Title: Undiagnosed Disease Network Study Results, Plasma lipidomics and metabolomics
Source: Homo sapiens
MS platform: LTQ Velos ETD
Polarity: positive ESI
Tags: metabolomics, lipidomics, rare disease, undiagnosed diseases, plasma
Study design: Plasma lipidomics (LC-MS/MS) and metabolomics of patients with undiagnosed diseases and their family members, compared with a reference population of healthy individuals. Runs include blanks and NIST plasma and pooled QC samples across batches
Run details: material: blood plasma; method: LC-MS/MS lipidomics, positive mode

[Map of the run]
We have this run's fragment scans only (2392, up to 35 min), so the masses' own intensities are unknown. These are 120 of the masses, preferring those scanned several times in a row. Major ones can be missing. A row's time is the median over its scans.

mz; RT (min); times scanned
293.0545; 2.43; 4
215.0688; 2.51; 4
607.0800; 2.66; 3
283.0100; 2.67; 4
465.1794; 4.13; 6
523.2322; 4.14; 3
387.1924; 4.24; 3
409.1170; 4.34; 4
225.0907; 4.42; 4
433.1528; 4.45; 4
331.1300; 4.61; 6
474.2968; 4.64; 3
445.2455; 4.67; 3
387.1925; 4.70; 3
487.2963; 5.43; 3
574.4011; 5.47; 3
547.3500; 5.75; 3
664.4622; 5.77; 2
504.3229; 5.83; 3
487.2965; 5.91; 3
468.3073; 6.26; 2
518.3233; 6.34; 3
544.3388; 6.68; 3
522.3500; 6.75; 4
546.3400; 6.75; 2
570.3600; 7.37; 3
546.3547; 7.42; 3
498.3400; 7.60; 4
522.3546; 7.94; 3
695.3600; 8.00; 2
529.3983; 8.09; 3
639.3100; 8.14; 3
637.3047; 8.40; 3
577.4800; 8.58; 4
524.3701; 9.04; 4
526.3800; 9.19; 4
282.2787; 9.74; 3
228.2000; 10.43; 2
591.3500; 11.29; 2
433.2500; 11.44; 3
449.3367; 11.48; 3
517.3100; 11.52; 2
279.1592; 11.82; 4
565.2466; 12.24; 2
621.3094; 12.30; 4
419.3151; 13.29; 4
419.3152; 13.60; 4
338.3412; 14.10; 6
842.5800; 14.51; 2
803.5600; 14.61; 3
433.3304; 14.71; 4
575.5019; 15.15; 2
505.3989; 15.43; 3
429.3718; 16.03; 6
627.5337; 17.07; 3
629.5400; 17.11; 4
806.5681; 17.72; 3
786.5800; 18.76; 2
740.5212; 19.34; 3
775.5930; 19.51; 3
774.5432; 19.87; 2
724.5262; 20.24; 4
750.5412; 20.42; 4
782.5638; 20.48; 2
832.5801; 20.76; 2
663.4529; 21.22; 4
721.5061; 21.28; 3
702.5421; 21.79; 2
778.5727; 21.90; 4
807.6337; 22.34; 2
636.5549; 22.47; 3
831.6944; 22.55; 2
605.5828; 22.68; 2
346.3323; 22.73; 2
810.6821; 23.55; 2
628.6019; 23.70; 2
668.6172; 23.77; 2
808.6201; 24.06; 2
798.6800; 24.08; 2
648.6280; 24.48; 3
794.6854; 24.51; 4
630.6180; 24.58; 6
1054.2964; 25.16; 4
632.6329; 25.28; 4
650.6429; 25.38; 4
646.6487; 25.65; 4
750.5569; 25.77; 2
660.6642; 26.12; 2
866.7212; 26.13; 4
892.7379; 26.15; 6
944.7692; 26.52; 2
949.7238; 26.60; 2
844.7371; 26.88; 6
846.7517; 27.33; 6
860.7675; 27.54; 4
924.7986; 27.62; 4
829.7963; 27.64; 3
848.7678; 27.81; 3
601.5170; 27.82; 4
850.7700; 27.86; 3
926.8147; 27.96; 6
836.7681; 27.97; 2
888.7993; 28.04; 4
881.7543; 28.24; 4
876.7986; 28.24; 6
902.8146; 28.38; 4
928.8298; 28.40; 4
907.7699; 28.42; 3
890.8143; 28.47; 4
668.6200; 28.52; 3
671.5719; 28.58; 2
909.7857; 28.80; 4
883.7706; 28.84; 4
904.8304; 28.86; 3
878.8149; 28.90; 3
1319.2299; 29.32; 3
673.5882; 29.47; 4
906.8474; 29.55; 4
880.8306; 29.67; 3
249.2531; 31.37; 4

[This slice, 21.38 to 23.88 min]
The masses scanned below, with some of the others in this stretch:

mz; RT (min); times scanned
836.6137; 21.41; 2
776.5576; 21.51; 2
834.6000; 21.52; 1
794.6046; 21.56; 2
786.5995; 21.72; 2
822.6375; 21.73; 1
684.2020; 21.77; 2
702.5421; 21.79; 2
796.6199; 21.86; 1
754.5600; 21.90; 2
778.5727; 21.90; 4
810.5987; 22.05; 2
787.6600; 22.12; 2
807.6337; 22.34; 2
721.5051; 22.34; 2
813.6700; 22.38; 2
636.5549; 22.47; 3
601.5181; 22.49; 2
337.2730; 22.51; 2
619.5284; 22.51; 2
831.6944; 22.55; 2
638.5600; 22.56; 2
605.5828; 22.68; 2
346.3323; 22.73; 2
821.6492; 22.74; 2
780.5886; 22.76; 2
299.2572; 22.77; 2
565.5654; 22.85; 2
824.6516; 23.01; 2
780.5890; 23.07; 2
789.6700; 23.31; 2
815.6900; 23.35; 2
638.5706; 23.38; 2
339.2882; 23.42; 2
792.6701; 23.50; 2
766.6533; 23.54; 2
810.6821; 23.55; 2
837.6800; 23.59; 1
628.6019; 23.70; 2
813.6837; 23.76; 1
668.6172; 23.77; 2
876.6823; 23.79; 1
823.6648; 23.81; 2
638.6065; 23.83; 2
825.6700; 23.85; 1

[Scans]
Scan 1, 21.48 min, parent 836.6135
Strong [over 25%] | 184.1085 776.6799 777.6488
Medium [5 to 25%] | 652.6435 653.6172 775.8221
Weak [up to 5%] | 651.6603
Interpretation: Tentative composition C48H87NO8P+.

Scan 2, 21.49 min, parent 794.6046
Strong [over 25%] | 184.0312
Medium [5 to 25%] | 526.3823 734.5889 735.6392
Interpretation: Tentative composition C46H85NO7P+. A better scan would help confirm this. Estimated probability 0.80.

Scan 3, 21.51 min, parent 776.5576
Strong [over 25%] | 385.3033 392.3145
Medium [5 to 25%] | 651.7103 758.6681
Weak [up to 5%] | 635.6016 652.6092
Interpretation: Composition C45H79NO7P+; not identified further. A better scan would help confirm this. Estimated probability 0.93.
Fragment ions:
  392.3145 C24H42NO3+

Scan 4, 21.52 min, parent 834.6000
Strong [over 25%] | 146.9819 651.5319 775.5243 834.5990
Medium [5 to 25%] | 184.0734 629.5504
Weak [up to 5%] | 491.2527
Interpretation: Tentative composition C46H86NNaO8P+. Estimated probability 0.59.
Fragment ions:
  834.5990 C46H86NNaO8P+ precursor
  775.5243 C43H77NaO8P+
  629.5504 C41H73O4+
  146.9819 C2H5NaO4P+

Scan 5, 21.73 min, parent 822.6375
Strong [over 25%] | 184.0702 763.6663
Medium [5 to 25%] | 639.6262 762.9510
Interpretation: Tentative composition C48H89NO7P+. A better scan would help confirm this.

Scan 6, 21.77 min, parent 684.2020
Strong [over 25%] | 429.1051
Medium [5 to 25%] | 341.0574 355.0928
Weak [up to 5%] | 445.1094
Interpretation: Likely siloxane background ion. A better scan would help confirm this. Estimated probability 0.93.

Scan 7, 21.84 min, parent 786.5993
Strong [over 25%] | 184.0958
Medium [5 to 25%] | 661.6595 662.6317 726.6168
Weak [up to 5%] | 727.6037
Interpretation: Tentative composition C44H85NO8P+. Estimated probability 0.67.
Fragment ions:
  184.0958 C9H14NO3+

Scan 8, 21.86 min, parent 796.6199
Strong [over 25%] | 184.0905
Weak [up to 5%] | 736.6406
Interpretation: Tentative composition C46H87NO7P+. Some main peaks are unassigned, so the spectrum may be mixed.

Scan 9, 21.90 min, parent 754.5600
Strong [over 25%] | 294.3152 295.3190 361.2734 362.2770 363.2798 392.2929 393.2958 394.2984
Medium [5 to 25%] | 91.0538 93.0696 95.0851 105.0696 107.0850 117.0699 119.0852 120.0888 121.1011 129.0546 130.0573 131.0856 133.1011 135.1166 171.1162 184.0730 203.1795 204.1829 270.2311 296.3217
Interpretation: Fragments with one fitting formula: 171.1162 C13H15+, 135.1166 C10H15+, 133.1011 C10H13+, 131.0856 C10H11+, 129.0546 C6H9O3+, 121.1011 C9H13+, 119.0852 C9H11+, 117.0699 C9H9+, 107.0850 C8H11+, 105.0696 C8H9+, 95.0851 C7H11+, 93.0696 C7H9+, 91.0538 C7H7+. Formula: undetermined. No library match.

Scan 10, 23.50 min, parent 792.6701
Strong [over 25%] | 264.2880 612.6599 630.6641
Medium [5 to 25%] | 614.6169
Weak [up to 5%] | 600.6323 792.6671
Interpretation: Composition C48H90NO7+; not identified further. A better scan would help confirm this.

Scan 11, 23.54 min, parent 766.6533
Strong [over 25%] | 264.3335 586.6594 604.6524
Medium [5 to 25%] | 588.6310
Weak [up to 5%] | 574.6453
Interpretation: Composition C46H88NO7+; not identified further. A better scan would help confirm this.

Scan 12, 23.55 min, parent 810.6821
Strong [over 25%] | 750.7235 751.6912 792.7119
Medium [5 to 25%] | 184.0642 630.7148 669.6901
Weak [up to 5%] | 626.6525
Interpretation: Tentative composition C48H92NO8+. A better scan would help confirm this. Some main peaks are unassigned, so the spectrum may be mixed.

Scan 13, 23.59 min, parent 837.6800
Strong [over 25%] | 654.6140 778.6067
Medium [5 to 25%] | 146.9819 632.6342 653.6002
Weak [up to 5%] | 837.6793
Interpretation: Likely the lipid SM 42:1;O2 (C47H95N2O6P, [M+Na]+). Estimated probability 0.82.
Fragment ions:
  837.6793 C47H95N2NaO6P+ precursor
  778.6067 C44H86NNaO6P+
  654.6140 C42H81NNaO2+
  632.6342 C42H82NO2+
  146.9819 C2H5NaO4P+

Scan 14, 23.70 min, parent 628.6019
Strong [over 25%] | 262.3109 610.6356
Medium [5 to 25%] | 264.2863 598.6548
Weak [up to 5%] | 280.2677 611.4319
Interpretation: Composition C42H78NO2+; not identified further. A better scan would help confirm this. Some main peaks are unassigned, so the spectrum may be mixed.

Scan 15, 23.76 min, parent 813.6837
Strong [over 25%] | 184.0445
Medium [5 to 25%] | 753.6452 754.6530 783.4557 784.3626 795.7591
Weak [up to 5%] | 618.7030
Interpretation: Tentative composition C47H94N2O6P+. A better scan would help confirm this.

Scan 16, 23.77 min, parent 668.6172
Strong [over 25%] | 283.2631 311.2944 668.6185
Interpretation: Tentative composition C41H82NO5+.
Fragment ions:
  668.6185 C41H82NO5+ precursor
  311.2944 C20H39O2+
  283.2631 C18H35O2+

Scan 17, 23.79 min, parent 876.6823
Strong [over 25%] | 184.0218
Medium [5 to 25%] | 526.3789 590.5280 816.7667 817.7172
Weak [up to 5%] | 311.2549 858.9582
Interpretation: Tentative composition C52H95NO7P+. A better scan would help confirm this.

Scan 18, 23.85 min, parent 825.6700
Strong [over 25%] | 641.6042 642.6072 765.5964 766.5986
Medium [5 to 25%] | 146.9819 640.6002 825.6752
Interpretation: Tentatively the lipid SM 41:1;O2 (C46H93N2O6P, [M+Na]+). What was isolated is the M+2 isotope of that ion. Estimated probability 0.59.

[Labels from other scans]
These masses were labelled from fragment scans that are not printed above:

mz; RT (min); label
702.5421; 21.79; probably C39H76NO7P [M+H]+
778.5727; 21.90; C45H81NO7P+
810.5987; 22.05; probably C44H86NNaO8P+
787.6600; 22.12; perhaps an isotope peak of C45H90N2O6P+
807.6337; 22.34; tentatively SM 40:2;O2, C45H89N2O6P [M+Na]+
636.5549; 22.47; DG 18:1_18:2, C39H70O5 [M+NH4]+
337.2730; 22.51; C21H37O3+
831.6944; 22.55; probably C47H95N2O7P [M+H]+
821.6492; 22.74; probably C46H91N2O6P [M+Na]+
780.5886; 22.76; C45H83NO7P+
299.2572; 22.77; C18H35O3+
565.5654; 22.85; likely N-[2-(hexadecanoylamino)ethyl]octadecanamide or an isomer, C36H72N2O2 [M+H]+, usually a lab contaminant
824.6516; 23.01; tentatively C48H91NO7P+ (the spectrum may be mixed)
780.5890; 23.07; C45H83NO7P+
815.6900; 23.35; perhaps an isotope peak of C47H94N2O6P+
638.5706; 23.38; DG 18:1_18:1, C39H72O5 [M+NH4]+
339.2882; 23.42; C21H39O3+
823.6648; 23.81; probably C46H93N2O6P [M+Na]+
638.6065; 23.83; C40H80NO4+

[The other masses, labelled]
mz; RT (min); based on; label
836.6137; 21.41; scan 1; tentatively C48H87NO8P+
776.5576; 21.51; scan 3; probably C45H79NO7P+
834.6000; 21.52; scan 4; tentatively C46H86NNaO8P+
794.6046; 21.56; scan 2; tentatively C46H85NO7P+
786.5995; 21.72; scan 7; tentatively C44H85NO8P+
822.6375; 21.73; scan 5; tentatively C48H89NO7P+
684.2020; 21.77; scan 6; probably a siloxane background ion
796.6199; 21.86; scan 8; tentatively C46H87NO7P+ (the spectrum may be mixed)
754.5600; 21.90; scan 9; unknown
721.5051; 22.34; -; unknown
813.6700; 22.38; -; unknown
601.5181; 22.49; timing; probably [M+H-H2O]+ of the molecule that gives 636.5549 (DG 18:1_18:2)
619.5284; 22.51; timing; probably [M+H]+ of the molecule that gives 636.5549 (DG 18:1_18:2)
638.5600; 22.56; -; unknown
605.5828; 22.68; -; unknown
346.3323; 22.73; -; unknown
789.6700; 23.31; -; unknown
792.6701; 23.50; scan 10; probably C48H90NO7+
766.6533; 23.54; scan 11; probably C46H88NO7+
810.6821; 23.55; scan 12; tentatively C48H92NO8+ (the spectrum may be mixed)
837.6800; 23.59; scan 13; likely SM 42:1;O2, C47H95N2O6P [M+Na]+
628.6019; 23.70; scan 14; probably C42H78NO2+ (the spectrum may be mixed)
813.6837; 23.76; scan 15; tentatively C47H94N2O6P+
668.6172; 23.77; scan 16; tentatively C41H82NO5+
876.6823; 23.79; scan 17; tentatively C52H95NO7P+
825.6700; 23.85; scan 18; perhaps an isotope peak of C46H93N2NaO6P+

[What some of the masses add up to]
- At 22.47 min, 3 masses probably come from one molecule, DG 18:1_18:2 (C39H70O5): 636.5549 [M+NH4]+, 619.5284 [M+H]+ and 601.5181 [M+H-H2O]+.